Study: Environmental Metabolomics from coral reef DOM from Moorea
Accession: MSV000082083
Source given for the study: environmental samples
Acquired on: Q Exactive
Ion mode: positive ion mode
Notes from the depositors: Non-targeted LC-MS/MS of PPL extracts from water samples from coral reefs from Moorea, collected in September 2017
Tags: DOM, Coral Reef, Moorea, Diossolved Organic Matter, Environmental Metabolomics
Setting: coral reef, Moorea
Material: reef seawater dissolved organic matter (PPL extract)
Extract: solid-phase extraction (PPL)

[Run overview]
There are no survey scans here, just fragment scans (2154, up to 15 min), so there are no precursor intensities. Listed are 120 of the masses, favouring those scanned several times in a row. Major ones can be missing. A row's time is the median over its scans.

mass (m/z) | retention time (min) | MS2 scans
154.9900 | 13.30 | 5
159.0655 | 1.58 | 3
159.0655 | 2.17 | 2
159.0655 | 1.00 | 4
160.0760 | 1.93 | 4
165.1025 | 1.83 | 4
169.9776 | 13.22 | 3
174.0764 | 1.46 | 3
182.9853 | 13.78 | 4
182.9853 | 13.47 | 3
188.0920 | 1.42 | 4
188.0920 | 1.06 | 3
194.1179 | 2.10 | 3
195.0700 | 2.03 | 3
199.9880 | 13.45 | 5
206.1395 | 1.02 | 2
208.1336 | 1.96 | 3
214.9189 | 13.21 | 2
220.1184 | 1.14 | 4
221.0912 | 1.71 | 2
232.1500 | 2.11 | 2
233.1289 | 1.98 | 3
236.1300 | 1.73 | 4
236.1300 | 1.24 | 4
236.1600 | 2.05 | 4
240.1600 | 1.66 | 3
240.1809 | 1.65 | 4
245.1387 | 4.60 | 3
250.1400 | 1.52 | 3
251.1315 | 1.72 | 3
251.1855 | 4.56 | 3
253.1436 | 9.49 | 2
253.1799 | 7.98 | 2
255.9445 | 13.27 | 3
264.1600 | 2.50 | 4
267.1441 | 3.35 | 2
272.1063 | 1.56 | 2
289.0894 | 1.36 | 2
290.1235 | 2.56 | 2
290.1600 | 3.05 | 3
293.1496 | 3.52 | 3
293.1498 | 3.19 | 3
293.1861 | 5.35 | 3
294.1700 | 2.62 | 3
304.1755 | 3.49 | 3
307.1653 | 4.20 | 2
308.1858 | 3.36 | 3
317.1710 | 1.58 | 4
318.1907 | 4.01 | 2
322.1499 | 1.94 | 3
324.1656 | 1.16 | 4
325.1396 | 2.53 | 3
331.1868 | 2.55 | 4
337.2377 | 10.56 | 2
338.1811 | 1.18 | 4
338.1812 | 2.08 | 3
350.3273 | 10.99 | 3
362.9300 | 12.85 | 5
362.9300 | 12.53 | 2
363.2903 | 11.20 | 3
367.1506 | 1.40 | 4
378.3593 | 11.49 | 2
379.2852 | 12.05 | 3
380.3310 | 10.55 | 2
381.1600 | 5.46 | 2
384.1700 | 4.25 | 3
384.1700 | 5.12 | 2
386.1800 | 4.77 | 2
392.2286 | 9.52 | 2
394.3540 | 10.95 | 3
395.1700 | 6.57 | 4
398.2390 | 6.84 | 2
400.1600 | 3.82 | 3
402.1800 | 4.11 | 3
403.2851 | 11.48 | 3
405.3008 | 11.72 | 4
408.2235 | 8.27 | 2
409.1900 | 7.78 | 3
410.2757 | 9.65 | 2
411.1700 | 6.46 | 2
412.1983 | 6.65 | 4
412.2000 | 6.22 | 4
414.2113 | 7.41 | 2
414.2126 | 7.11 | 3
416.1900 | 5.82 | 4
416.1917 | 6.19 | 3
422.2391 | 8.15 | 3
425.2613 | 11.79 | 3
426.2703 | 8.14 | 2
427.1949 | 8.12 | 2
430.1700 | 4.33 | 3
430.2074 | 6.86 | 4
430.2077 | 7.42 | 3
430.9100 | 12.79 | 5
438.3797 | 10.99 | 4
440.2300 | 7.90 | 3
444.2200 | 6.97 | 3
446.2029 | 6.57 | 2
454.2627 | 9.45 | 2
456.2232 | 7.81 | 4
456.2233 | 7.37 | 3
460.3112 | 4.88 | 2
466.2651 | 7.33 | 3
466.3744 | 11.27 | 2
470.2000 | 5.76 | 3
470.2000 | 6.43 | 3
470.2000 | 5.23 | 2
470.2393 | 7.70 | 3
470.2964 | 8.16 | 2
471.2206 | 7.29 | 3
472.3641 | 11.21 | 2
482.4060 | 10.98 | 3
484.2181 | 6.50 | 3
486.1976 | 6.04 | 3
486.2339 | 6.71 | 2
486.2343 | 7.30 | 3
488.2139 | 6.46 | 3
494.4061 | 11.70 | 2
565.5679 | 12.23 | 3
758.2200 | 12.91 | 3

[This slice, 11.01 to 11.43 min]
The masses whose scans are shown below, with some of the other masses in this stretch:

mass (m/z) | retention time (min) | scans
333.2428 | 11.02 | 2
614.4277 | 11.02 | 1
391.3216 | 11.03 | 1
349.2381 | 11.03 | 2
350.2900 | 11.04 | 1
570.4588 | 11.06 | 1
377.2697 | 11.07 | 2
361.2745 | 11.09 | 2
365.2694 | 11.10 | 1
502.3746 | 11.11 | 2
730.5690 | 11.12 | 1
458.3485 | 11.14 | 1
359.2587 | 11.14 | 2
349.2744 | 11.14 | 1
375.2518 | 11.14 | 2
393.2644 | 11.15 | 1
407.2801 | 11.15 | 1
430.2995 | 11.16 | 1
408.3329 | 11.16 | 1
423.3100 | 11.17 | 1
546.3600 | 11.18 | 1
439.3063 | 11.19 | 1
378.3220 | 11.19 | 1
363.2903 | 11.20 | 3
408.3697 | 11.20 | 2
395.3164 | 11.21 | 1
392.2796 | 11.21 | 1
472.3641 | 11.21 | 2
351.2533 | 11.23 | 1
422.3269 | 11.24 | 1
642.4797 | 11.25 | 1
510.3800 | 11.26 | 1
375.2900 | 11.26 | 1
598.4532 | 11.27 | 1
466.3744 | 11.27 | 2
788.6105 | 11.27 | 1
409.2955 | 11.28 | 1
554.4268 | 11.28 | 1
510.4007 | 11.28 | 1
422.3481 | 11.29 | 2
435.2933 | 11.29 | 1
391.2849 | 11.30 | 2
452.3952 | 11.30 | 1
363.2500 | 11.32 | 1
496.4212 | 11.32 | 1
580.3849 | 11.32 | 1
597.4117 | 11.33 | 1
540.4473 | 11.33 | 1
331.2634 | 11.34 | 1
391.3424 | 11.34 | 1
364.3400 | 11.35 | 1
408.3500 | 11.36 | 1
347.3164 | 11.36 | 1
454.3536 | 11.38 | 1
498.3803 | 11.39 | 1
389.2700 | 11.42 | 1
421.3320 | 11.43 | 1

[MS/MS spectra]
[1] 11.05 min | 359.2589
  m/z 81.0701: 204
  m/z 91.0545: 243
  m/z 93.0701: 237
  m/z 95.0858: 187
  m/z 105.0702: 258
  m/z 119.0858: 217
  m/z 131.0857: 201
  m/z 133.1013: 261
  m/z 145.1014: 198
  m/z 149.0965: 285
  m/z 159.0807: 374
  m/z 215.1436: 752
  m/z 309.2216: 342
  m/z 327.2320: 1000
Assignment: Ion formula C23H35O3+; adduct and structure open. Estimated probability 0.95.
Assigned peaks:
- m/z 81.0701 C6H9+
- m/z 91.0545 C7H7+
- m/z 93.0701 C7H9+
- m/z 95.0858 C7H11+
- m/z 105.0702 C8H9+
- m/z 119.0858 C9H11+
- m/z 131.0857 C10H11+
- m/z 133.1013 C10H13+
- m/z 145.1014 C11H13+
- m/z 149.0965 C10H13O+
- m/z 159.0807 C11H11O+
- m/z 215.1436 C15H19O+
- m/z 309.2216 C22H29O+
- m/z 327.2320 C22H31O2+ (CH4O lost)

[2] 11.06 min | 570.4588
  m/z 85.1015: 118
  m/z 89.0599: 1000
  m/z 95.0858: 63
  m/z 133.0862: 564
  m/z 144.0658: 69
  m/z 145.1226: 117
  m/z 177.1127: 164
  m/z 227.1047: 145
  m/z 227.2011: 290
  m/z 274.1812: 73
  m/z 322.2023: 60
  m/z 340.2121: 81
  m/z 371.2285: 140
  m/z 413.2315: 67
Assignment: Likely formula C29H60O9 ([M+NH4]+, ion C29H64NO9+). Estimated probability 0.92. Likely class: Organooxygen compounds.
Assigned peaks:
- m/z 85.1015 C6H13+
- m/z 89.0599 C4H9O2+
- m/z 95.0858 C7H11+
- m/z 133.0862 C6H13O3+
- m/z 145.1226 C8H17O2+
- m/z 177.1127 C8H17O4+
- m/z 227.2011 C14H27O2+
- m/z 274.1812 C17H24NO2+
- m/z 371.2285 C16H35O9+

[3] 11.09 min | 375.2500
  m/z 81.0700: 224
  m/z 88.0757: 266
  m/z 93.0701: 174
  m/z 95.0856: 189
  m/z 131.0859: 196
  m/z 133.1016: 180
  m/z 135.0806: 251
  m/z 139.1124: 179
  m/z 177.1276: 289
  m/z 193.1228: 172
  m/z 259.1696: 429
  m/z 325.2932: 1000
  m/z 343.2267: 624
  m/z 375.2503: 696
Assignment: Low-mass fragments fit 139.1124 C9H15O+, 135.0806 C9H11O+, 133.1016 C10H13+, 131.0859 C10H11+, 95.0856 C7H11+, 93.0701 C7H9+, 88.0757 C4H10NO+, 81.0700 C6H9+. No confident formula. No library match.

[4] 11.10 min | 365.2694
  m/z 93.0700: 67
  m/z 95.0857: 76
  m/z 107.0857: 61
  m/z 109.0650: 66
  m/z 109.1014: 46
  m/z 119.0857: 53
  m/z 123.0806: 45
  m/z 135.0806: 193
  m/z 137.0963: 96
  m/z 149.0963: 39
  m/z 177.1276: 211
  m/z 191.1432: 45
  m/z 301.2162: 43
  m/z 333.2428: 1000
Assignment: Ion formula C22H37O4+; adduct and structure open. Estimated probability 1.00.
Assigned peaks:
- m/z 93.0700 C7H9+
- m/z 95.0857 C7H11+
- m/z 107.0857 C8H11+
- m/z 109.0650 C7H9O+
- m/z 109.1014 C8H13+
- m/z 119.0857 C9H11+
- m/z 123.0806 C8H11O+
- m/z 135.0806 C9H11O+
- m/z 137.0963 C9H13O+
- m/z 177.1276 C12H17O+
- m/z 191.1432 C13H19O+
- m/z 301.2162 C20H29O2+
- m/z 333.2428 C21H33O3+ (CH4O lost)

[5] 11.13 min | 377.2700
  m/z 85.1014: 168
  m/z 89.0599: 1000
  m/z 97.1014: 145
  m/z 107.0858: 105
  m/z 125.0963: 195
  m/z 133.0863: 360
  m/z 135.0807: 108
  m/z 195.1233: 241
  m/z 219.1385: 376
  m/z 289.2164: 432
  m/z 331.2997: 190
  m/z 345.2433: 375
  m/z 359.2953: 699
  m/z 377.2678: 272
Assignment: Best ion formula, uncertain: C23H37O4+. This scan alone may not settle the call. Estimated probability 0.71.
Assigned peaks:
- m/z 85.1014 C6H13+
- m/z 97.1014 C7H13+
- m/z 107.0858 C8H11+
- m/z 125.0963 C8H13O+
- m/z 135.0807 C9H11O+
- m/z 219.1385 C14H19O2+
- m/z 289.2164 C19H29O2+ (C4H8O2 lost)
- m/z 345.2433 C22H33O3+ (CH4O lost)
- m/z 377.2678 C23H37O4+ precursor

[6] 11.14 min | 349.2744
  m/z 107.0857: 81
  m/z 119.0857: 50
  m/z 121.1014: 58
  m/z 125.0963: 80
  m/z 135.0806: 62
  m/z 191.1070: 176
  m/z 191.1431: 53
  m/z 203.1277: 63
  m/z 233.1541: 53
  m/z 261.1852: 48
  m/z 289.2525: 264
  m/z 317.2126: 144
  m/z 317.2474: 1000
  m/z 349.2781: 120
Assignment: Ion formula C22H37O3+; adduct and structure open. Estimated probability 1.00.
Assigned peaks:
- m/z 107.0857 C8H11+
- m/z 119.0857 C9H11+
- m/z 121.1014 C9H13+
- m/z 125.0963 C8H13O+
- m/z 135.0806 C9H11O+
- m/z 191.1070 C12H15O2+
- m/z 191.1431 C13H19O+
- m/z 233.1541 C15H21O2+
- m/z 261.1852 C17H25O2+ (C5H12O lost)
- m/z 289.2525 C20H33O+ (C2H4O2 lost)
- m/z 317.2474 C21H33O2+ (CH4O lost)
- m/z 349.2781 C22H37O3+ precursor

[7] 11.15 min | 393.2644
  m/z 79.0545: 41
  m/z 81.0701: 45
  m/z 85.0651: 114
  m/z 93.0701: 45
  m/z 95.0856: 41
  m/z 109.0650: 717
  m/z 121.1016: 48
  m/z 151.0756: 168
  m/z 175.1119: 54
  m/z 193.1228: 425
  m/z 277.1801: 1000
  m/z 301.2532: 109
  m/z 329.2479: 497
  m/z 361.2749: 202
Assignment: Best ion formula, uncertain: C23H37O5+. Estimated probability 0.85.
Assigned peaks:
- m/z 79.0545 C6H7+
- m/z 81.0701 C6H9+
- m/z 85.0651 C5H9O+
- m/z 93.0701 C7H9+
- m/z 95.0856 C7H11+
- m/z 109.0650 C7H9O+
- m/z 121.1016 C9H13+
- m/z 151.0756 C9H11O2+
- m/z 175.1119 C12H15O+
- m/z 193.1228 C12H17O2+
- m/z 277.1801 C17H25O3+
- m/z 301.2532 C21H33O+ (C2H4O4 lost)
- m/z 329.2479 C22H33O2+ (CH2O2 + H2O lost)

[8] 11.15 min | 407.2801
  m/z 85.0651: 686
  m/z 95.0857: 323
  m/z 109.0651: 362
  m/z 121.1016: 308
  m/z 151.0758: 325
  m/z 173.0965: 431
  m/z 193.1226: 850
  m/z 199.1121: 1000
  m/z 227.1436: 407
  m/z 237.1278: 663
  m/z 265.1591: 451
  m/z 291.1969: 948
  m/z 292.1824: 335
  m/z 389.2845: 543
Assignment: Best ion formula, uncertain: C24H39O5+. Estimated probability 0.81.
Assigned peaks:
- m/z 85.0651 C5H9O+
- m/z 95.0857 C7H11+
- m/z 109.0651 C7H9O+
- m/z 121.1016 C9H13+
- m/z 151.0758 C9H11O2+
- m/z 173.0965 C12H13O+
- m/z 193.1226 C12H17O2+
- m/z 199.1121 C14H15O+
- m/z 291.1969 C18H27O3+
- m/z 292.1824 C21H24O+•

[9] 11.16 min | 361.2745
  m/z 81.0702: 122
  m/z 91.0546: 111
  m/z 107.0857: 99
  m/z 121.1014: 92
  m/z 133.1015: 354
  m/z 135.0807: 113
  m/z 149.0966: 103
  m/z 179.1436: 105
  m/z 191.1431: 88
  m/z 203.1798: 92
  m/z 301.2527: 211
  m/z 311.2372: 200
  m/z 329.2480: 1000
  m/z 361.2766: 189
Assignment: Ion formula C23H37O3+; adduct and structure open. Estimated probability 1.00.
Assigned peaks:
- m/z 81.0702 C6H9+
- m/z 91.0546 C7H7+
- m/z 107.0857 C8H11+
- m/z 121.1014 C9H13+
- m/z 133.1015 C10H13+
- m/z 135.0807 C9H11O+
- m/z 149.0966 C10H13O+
- m/z 179.1436 C12H19O+
- m/z 191.1431 C13H19O+
- m/z 203.1798 C15H23+
- m/z 301.2527 C21H33O+ (C2H4O2 lost)
- m/z 311.2372 C22H31O+
- m/z 329.2480 C22H33O2+ (CH4O lost)
- m/z 361.2766 C23H37O3+ precursor

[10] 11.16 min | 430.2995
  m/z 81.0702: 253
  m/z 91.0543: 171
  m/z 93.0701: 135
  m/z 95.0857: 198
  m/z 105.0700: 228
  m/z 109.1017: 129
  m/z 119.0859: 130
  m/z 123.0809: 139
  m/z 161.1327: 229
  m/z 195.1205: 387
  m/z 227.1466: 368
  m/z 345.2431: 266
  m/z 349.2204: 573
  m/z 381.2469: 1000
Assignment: Best ion formula, uncertain: C23H44NO4S+. Estimated probability 0.61.
Assigned peaks:
- m/z 81.0702 C6H9+
- m/z 91.0543 C7H7+
- m/z 93.0701 C7H9+
- m/z 95.0857 C7H11+
- m/z 105.0700 C8H9+
- m/z 109.1017 C8H13+
- m/z 119.0859 C9H11+
- m/z 123.0809 C8H11O+
- m/z 161.1327 C12H17+
- m/z 195.1205 C12H19S+
- m/z 227.1466 C13H23OS+
- m/z 349.2204 C21H33O2S+
- m/z 381.2469 C22H37O3S+

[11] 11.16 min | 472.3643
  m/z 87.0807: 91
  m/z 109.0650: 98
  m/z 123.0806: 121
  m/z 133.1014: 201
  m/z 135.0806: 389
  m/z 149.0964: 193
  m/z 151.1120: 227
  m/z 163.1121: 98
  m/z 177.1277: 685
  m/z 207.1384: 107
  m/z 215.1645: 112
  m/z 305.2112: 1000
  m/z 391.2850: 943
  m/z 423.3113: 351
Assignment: Best ion formula, uncertain: C26H50NO6+. Estimated probability 0.75.
Assigned peaks:
- m/z 87.0807 C5H11O+
- m/z 109.0650 C7H9O+
- m/z 123.0806 C8H11O+
- m/z 133.1014 C10H13+
- m/z 135.0806 C9H11O+
- m/z 149.0964 C10H13O+
- m/z 151.1120 C10H15O+
- m/z 163.1121 C11H15O+
- m/z 177.1277 C12H17O+
- m/z 207.1384 C13H19O2+
- m/z 215.1645 C12H23O3+
- m/z 391.2850 C24H39O4+
- m/z 423.3113 C25H43O5+

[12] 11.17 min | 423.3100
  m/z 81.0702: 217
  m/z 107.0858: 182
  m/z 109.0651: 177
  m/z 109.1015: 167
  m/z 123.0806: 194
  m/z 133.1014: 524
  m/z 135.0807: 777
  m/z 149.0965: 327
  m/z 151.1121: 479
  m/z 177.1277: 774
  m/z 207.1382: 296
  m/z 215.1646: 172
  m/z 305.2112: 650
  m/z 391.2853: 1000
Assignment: Likely formula C25H42O5 ([M+H]+, ion C25H43O5+). Estimated probability 0.87.
Assigned peaks:
- m/z 81.0702 C6H9+
- m/z 107.0858 C8H11+
- m/z 109.0651 C7H9O+
- m/z 109.1015 C8H13+
- m/z 123.0806 C8H11O+
- m/z 133.1014 C10H13+
- m/z 135.0807 C9H11O+
- m/z 149.0965 C10H13O+
- m/z 151.1121 C10H15O+
- m/z 177.1277 C12H17O+
- m/z 207.1382 C13H19O2+
- m/z 215.1646 C12H23O3+
- m/z 305.2112 C19H29O3+
- m/z 391.2853 C24H39O4+ (CH4O lost)

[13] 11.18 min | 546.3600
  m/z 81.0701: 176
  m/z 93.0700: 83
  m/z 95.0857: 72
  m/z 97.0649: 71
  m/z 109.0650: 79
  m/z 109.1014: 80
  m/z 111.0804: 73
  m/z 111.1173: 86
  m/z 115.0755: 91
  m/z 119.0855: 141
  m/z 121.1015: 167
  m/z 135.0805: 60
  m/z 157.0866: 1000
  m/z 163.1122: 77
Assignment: Low-mass fragments fit 163.1122 C11H15O+, 157.0866 C8H13O3+, 135.0805 C9H11O+, 121.1015 C9H13+, 119.0855 C9H11+, 115.0755 C6H11O2+, 111.1173 C8H15+, 111.0804 C7H11O+, 109.1014 C8H13+, 109.0650 C7H9O+, 97.0649 C6H9O+, 95.0857 C7H11+, 93.0700 C7H9+, 81.0701 C6H9+. Candidate ion formulas, none certain: C35H48NO4+ 0.11. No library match.

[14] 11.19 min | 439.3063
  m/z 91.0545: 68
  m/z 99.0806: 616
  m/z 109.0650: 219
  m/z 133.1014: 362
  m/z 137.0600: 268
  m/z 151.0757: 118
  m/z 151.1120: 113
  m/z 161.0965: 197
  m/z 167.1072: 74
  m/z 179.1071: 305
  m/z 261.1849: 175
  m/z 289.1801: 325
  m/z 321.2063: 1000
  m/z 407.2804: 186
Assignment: Likely formula C25H42O6 ([M+H]+, ion C25H43O6+). Estimated probability 0.89.
Possible structures for C25H42O6 [M+H]+ (probability):
- Herboxidiene, COC(C(C)O)C(C)C1OC1(C)CC(C)C=CC=C(C)C1OC(CC(=O)O)CCC1C, p=16%
- not listed, p=84%
Assigned peaks:
- m/z 91.0545 C7H7+
- m/z 99.0806 C6H11O+
- m/z 109.0650 C7H9O+
- m/z 133.1014 C10H13+
- m/z 137.0600 C8H9O2+
- m/z 151.0757 C9H11O2+
- m/z 151.1120 C10H15O+
- m/z 161.0965 C11H13O+
- m/z 167.1072 C10H15O2+
- m/z 179.1071 C11H15O2+
- m/z 261.1849 C17H25O2+
- m/z 321.2063 C19H29O4+
- m/z 407.2804 C24H39O5+ (CH4O lost)

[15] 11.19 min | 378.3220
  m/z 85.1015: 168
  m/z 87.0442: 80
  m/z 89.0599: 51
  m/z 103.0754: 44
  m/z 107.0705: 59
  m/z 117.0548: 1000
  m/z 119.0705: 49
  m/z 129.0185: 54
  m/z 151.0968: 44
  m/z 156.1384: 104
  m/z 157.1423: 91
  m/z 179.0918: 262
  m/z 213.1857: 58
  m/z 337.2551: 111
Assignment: Ion formula C20H44NO5+; adduct and structure open. Estimated probability 0.95.
Assigned peaks:
- m/z 85.1015 C6H13+
- m/z 87.0442 C4H7O2+
- m/z 103.0754 C5H11O2+
- m/z 107.0705 C4H11O3+
- m/z 117.0548 C5H9O3+
- m/z 119.0705 C5H11O3+
- m/z 151.0968 C6H15O4+
- m/z 156.1384 C9H18NO+
- m/z 179.0918 C7H15O5+

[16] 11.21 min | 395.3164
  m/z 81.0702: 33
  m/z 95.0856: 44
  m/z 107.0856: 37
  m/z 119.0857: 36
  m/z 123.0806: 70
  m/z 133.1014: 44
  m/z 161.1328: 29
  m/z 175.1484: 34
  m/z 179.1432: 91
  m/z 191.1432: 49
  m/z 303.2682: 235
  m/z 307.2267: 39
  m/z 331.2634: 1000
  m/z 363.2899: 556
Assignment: Ion formula C24H43O4+; adduct and structure open. Estimated probability 1.00.
Assigned peaks:
- m/z 95.0856 C7H11+
- m/z 123.0806 C8H11O+
- m/z 133.1014 C10H13+
- m/z 179.1432 C12H19O+
- m/z 191.1432 C13H19O+
- m/z 303.2682 C21H35O+ (C3H8O3 lost)
- m/z 331.2634 C22H35O2+
- m/z 363.2899 C23H39O3+ (CH4O lost)

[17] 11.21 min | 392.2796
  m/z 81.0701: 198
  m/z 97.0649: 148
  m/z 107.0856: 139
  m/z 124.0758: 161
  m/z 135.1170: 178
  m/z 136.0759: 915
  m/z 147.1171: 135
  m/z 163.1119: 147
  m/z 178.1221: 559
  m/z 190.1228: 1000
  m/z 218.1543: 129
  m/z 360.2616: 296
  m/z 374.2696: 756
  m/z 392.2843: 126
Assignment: Ion formula C23H38NO4+; adduct and structure open. Estimated probability 0.96.
Assigned peaks:
- m/z 81.0701 C6H9+
- m/z 97.0649 C6H9O+
- m/z 107.0856 C8H11+
- m/z 124.0758 C7H10NO+
- m/z 135.1170 C10H15+
- m/z 136.0759 C8H10NO+
- m/z 147.1171 C11H15+
- m/z 163.1119 C11H15O+
- m/z 178.1221 C11H16NO+
- m/z 190.1228 C12H16NO+
- m/z 218.1543 C14H20NO+
- m/z 374.2696 C23H36NO3+ (H2O lost)
- m/z 392.2843 C23H38NO4+ precursor

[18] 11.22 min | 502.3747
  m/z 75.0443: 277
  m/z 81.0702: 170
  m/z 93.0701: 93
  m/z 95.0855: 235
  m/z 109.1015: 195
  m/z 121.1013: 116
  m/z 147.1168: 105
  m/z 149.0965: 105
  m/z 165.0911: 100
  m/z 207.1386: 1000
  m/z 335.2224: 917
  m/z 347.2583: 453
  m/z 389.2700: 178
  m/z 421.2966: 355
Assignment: Likely formula C27H48O7 ([M+NH4]+, ion C27H52NO7+). Estimated probability 0.80.
Assigned peaks:
- m/z 75.0443 C3H7O2+
- m/z 81.0702 C6H9+
- m/z 93.0701 C7H9+
- m/z 95.0855 C7H11+
- m/z 109.1015 C8H13+
- m/z 121.1013 C9H13+
- m/z 147.1168 C11H15+
- m/z 149.0965 C10H13O+
- m/z 165.0911 C10H13O2+
- m/z 207.1386 C13H19O2+
- m/z 389.2700 C24H37O4+
- m/z 421.2966 C25H41O5+

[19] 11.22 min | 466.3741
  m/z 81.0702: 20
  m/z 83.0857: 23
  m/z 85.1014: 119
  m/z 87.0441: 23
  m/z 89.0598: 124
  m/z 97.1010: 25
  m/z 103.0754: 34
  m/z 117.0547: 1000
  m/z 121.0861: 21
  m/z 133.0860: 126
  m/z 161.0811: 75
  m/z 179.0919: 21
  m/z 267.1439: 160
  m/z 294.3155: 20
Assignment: Tentatively CCCCCCCCCCCCCOCCOCCOCCOCCOCC(=O)OC or a related isomer (C24H48O7, [M+NH4]+). Estimated probability 0.62. Likely class: Carboxylic acids and derivatives.
Assigned peaks:
- m/z 85.1014 C6H13+
- m/z 117.0547 C5H9O3+
- m/z 161.0811 C7H13O4+
- m/z 267.1439 C11H23O7+

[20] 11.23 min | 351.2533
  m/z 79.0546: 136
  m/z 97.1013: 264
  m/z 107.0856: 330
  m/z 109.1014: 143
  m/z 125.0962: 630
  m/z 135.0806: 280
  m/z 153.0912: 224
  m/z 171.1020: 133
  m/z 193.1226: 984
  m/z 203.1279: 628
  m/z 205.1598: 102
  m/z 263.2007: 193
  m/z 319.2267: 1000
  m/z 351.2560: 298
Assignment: Ion formula C21H35O4+; adduct and structure open. Estimated probability 0.99. Likely class: Fatty Acyls.
Assigned peaks:
- m/z 79.0546 C6H7+
- m/z 97.1013 C7H13+
- m/z 107.0856 C8H11+
- m/z 109.1014 C8H13+
- m/z 125.0962 C8H13O+
- m/z 135.0806 C9H11O+
- m/z 153.0912 C9H13O2+
- m/z 171.1020 C9H15O3+
- m/z 193.1226 C12H17O2+
- m/z 203.1279 C10H19O4+
- m/z 205.1598 C14H21O+
- m/z 263.2007 C17H27O2+ (C4H8O2 lost)
- m/z 319.2267 C20H31O3+ (CH4O lost)
- m/z 351.2560 C21H35O4+ precursor

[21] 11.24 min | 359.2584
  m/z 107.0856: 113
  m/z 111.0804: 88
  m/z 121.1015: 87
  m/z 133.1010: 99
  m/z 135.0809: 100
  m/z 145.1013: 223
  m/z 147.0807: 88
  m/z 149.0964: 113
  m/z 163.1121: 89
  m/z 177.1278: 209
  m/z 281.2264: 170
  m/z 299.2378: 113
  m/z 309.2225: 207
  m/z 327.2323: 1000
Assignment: Ion formula C23H35O3+; adduct and structure open. Estimated probability 0.98.
Assigned peaks:
- m/z 107.0856 C8H11+
- m/z 111.0804 C7H11O+
- m/z 121.1015 C9H13+
- m/z 133.1010 C10H13+
- m/z 135.0809 C9H11O+
- m/z 145.1013 C11H13+
- m/z 147.0807 C10H11O+
- m/z 149.0964 C10H13O+
- m/z 163.1121 C11H15O+
- m/z 177.1278 C12H17O+
- m/z 281.2264 C21H29+ (C2H6O3 lost)
- m/z 299.2378 C21H31O+ (C2H4O2 lost)
- m/z 309.2225 C22H29O+
- m/z 327.2323 C22H31O2+ (CH4O lost)

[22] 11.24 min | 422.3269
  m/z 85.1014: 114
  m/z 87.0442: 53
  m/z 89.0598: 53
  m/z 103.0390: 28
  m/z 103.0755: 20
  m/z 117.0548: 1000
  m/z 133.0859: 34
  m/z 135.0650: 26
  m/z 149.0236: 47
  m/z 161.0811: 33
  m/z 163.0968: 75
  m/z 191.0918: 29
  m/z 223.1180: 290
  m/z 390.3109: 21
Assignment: Best ion formula, uncertain: C25H44NO4+. This scan alone may not settle the call. Estimated probability 0.80.
Assigned peaks:
- m/z 85.1014 C6H13+
- m/z 87.0442 C4H7O2+
- m/z 117.0548 C5H9O3+
- m/z 149.0236 C8H5O3+
- m/z 163.0968 C7H15O4+

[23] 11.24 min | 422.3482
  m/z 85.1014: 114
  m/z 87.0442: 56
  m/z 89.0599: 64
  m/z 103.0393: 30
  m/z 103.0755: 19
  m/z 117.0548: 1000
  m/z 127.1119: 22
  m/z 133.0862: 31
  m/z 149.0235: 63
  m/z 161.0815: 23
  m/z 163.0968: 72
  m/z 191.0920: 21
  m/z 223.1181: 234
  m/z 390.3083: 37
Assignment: Tentatively methyl 2-[2-[2-(2-tridecoxyethoxy)ethoxy]ethoxy]acetate, CCCCCCCCCCCCCOCCOCCOCCOCC(=O)OC or a related isomer (C22H44O6, [M+NH4]+). Estimated probability 0.62. Likely class: Carboxylic acids and derivatives.
Assigned peaks:
- m/z 85.1014 C6H13+
- m/z 87.0442 C4H7O2+
- m/z 117.0548 C5H9O3+
- m/z 163.0968 C7H15O4+
- m/z 223.1181 C9H19O6+

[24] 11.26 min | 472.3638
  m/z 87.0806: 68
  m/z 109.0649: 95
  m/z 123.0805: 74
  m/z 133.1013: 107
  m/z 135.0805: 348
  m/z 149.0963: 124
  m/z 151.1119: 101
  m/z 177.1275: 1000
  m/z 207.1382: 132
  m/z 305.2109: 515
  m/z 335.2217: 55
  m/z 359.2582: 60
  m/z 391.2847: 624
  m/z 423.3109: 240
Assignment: Best ion formula, uncertain: C26H50NO6+. Estimated probability 0.75.
Assigned peaks:
- m/z 87.0806 C5H11O+
- m/z 109.0649 C7H9O+
- m/z 123.0805 C8H11O+
- m/z 133.1013 C10H13+
- m/z 135.0805 C9H11O+
- m/z 149.0963 C10H13O+
- m/z 151.1119 C10H15O+
- m/z 177.1275 C12H17O+
- m/z 207.1382 C13H19O2+
- m/z 359.2582 C23H35O3+
- m/z 391.2847 C24H39O4+
- m/z 423.3109 C25H43O5+

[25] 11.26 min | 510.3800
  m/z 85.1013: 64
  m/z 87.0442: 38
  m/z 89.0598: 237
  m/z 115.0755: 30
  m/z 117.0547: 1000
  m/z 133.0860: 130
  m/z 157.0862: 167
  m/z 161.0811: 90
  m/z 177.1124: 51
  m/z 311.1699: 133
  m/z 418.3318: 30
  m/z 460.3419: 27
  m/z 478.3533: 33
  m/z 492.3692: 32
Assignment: Ion formula C29H52NO6+; adduct and structure open. Another ion of the same compound would help confirm this. Estimated probability 0.95.
Assigned peaks:
- m/z 85.1013 C6H13+
- m/z 117.0547 C5H9O3+
- m/z 157.0862 C8H13O3+
- m/z 161.0811 C7H13O4+

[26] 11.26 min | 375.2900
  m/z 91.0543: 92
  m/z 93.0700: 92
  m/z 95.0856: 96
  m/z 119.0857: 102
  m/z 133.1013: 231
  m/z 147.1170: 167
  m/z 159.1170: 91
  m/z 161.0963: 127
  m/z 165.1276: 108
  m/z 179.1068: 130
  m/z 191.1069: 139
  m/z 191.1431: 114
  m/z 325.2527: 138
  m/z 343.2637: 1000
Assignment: Ion formula C24H39O3+; adduct and structure open. Estimated probability 1.00.
Assigned peaks:
- m/z 91.0543 C7H7+
- m/z 93.0700 C7H9+
- m/z 95.0856 C7H11+
- m/z 119.0857 C9H11+
- m/z 133.1013 C10H13+
- m/z 147.1170 C11H15+
- m/z 159.1170 C12H15+
- m/z 161.0963 C11H13O+
- m/z 165.1276 C11H17O+
- m/z 179.1068 C11H15O2+
- m/z 191.1069 C12H15O2+
- m/z 191.1431 C13H19O+
- m/z 325.2527 C23H33O+
- m/z 343.2637 C23H35O2+ (CH4O lost)

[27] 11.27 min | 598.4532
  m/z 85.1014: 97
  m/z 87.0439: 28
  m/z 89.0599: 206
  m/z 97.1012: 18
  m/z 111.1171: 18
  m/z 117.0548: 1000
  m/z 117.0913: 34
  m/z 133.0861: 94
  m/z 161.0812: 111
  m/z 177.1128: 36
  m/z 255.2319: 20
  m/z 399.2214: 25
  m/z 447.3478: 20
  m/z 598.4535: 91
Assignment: Tentatively CCCCCCCCCCCCCOCCOCCOCCOCCOCCOCCOCCOCC(=O)OC or a related isomer (C30H60O10, [M+NH4]+). Estimated probability 0.62.
Assigned peaks:
- m/z 85.1014 C6H13+
- m/z 89.0599 C4H9O2+
- m/z 117.0548 C5H9O3+
- m/z 133.0861 C6H13O3+
- m/z 161.0812 C7H13O4+
- m/z 598.4535 C30H64NO10+ precursor

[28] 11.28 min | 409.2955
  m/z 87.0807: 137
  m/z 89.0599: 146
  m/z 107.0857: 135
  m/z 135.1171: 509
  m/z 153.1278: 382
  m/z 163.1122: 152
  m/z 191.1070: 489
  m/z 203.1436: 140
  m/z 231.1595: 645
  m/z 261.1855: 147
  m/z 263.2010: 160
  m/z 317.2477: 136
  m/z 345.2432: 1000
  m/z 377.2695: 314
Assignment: Likely formula C24H40O5 ([M+H]+, ion C24H41O5+). Estimated probability 0.90.
Assigned peaks:
- m/z 87.0807 C5H11O+
- m/z 107.0857 C8H11+
- m/z 135.1171 C10H15+
- m/z 153.1278 C10H17O+
- m/z 163.1122 C11H15O+
- m/z 191.1070 C12H15O2+
- m/z 203.1436 C14H19O+
- m/z 231.1595 C12H23O4+
- m/z 261.1855 C17H25O2+
- m/z 263.2010 C17H27O2+
- m/z 317.2477 C21H33O2+ (C3H8O3 lost)
- m/z 345.2432 C22H33O3+
- m/z 377.2695 C23H37O4+ (CH4O lost)

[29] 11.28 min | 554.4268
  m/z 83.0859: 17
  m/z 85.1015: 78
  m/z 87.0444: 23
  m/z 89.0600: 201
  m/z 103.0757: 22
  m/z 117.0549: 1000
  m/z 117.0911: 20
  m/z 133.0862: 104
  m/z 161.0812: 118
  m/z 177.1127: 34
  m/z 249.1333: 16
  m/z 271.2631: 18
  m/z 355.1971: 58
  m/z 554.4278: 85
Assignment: Tentatively CCCCCCCCCCCCCOCCOCCOCCOCCOCCOCCOCC(=O)OC or a related isomer (C28H56O9, [M+NH4]+). Estimated probability 0.65. Likely class: Carboxylic acids and derivatives.
Assigned peaks:
- m/z 85.1015 C6H13+
- m/z 89.0600 C4H9O2+
- m/z 117.0549 C5H9O3+
- m/z 133.0862 C6H13O3+
- m/z 161.0812 C7H13O4+
- m/z 355.1971 C15H31O9+
- m/z 554.4278 C28H60NO9+ precursor

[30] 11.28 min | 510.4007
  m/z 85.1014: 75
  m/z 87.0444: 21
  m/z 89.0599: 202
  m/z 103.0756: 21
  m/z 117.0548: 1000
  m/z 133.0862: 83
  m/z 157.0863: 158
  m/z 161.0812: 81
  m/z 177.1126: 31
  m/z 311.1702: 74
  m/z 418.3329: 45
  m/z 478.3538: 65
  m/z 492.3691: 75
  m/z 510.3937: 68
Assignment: Tentatively CCCCCCCCCCCCCOCCOCCOCCOCCOCCOCC(=O)OC or a related isomer (C26H52O8, [M+NH4]+). Estimated probability 0.56.
Assigned peaks:
- m/z 85.1014 C6H13+
- m/z 89.0599 C4H9O2+
- m/z 117.0548 C5H9O3+
- m/z 133.0862 C6H13O3+
- m/z 157.0863 C8H13O3+
- m/z 161.0812 C7H13O4+
- m/z 311.1702 C13H27O8+

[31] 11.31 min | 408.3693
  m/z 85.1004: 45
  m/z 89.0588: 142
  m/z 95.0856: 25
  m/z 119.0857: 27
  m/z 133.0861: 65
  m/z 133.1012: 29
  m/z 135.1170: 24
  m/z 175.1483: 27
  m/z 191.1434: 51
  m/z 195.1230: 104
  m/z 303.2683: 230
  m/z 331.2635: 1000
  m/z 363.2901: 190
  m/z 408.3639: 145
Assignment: Ion formula C22H50NO5+; adduct and structure open. This scan alone may not settle the call. Much of the strong signal is not assigned to this ion.

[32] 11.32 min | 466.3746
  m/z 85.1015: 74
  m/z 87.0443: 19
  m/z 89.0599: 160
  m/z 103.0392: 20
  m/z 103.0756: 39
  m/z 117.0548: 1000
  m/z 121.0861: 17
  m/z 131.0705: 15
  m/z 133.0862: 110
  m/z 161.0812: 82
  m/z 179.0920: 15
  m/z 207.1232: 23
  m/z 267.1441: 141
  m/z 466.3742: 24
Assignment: Tentatively CCCCCCCCCCCCCOCCOCCOCCOCCOCC(=O)OC or a related isomer (C24H48O7, [M+NH4]+). Estimated probability 0.62. Likely class: Carboxylic acids and derivatives.
Assigned peaks:
- m/z 85.1015 C6H13+
- m/z 117.0548 C5H9O3+
- m/z 161.0812 C7H13O4+
- m/z 267.1441 C11H23O7+
- m/z 466.3742 C24H52NO7+ precursor

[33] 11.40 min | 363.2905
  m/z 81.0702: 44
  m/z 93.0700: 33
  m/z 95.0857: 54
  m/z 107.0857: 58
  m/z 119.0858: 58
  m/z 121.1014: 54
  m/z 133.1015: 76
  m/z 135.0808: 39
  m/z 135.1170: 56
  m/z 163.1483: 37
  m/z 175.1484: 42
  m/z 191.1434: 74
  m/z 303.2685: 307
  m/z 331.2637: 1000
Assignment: Likely formula C23H38O3 ([M+H]+, ion C23H39O3+). Estimated probability 0.90.
Assigned peaks:
- m/z 81.0702 C6H9+
- m/z 95.0857 C7H11+
- m/z 107.0857 C8H11+
- m/z 119.0858 C9H11+
- m/z 121.1014 C9H13+
- m/z 133.1015 C10H13+
- m/z 135.1170 C10H15+
- m/z 175.1484 C13H19+
- m/z 191.1434 C13H19O+
- m/z 303.2685 C21H35O+ (C2H4O2 lost)
- m/z 331.2637 C22H35O2+ (CH4O lost)

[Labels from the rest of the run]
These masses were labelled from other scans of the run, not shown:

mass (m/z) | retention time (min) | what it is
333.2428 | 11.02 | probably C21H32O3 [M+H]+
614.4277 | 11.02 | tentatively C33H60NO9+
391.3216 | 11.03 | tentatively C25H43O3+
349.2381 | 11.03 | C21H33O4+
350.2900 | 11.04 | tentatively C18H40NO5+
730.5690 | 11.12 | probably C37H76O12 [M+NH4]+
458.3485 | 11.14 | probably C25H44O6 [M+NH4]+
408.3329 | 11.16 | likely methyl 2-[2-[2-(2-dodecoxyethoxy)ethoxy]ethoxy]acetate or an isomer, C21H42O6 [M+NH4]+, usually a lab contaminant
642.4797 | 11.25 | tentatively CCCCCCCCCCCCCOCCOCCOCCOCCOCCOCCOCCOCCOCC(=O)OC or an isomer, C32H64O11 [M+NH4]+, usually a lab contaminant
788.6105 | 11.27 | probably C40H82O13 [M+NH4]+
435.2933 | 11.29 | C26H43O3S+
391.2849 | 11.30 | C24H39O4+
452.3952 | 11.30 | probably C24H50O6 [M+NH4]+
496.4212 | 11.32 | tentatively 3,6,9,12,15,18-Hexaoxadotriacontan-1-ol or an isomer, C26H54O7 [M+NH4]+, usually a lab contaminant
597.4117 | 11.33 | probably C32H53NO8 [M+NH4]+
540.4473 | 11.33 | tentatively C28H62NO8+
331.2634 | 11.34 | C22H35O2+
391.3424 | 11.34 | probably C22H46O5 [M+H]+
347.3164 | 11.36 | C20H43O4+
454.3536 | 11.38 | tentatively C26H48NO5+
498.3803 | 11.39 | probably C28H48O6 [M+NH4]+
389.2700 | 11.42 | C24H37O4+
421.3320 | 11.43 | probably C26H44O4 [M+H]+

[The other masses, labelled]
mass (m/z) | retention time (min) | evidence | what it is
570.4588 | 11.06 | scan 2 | probably C29H60O9 [M+NH4]+, in a PEG-type series, so probably a contaminant
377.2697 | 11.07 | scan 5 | tentatively C23H37O4+
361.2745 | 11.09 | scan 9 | C23H37O3+
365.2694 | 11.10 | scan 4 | C22H37O4+
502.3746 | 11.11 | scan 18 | probably C27H48O7 [M+NH4]+
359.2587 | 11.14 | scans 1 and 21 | C23H35O3+
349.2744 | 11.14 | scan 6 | C22H37O3+
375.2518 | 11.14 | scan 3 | unknown
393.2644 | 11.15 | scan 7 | tentatively C23H37O5+
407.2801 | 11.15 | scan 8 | tentatively C24H39O5+
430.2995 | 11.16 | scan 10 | tentatively C23H44NO4S+
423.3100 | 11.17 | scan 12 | probably C25H42O5 [M+H]+
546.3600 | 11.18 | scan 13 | unknown
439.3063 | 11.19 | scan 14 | probably C25H42O6 [M+H]+
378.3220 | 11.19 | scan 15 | C20H44NO5+, in a PEG-type series, so probably a contaminant
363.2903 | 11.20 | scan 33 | probably C23H38O3 [M+H]+
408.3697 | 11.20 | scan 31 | probably C22H50NO5+ (the spectrum may be mixed)
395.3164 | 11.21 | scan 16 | C24H43O4+
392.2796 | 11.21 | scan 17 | C23H38NO4+
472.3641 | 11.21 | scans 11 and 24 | tentatively C26H50NO6+
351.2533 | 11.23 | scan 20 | C21H35O4+
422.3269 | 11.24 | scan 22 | tentatively C25H44NO4+
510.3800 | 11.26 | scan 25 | probably C29H52NO6+
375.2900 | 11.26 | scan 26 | C24H39O3+
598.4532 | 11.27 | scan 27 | tentatively CCCCCCCCCCCCCOCCOCCOCCOCCOCCOCCOCCOCC(=O)OC or an isomer, C30H60O10 [M+NH4]+, usually a lab contaminant
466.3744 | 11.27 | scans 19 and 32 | tentatively CCCCCCCCCCCCCOCCOCCOCCOCCOCC(=O)OC or an isomer, C24H48O7 [M+NH4]+, usually a lab contaminant
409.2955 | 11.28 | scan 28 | probably C24H40O5 [M+H]+
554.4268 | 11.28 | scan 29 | tentatively CCCCCCCCCCCCCOCCOCCOCCOCCOCCOCCOCC(=O)OC or an isomer, C28H56O9 [M+NH4]+, usually a lab contaminant
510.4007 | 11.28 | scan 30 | tentatively CCCCCCCCCCCCCOCCOCCOCCOCCOCCOCC(=O)OC or an isomer, C26H52O8 [M+NH4]+, usually a lab contaminant
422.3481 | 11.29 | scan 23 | tentatively methyl 2-[2-[2-(2-tridecoxyethoxy)ethoxy]ethoxy]acetate or an isomer, C22H44O6 [M+NH4]+, usually a lab contaminant
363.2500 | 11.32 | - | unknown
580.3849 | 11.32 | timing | probably [M+H]+ of the molecule that gives 597.4117 (C32H53NO8)
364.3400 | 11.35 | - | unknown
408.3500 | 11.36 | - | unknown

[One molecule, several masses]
- At 11.33 min, 2 masses probably come from one molecule, C32H53NO8: 597.4117 [M+NH4]+ and 580.3849 [M+H]+.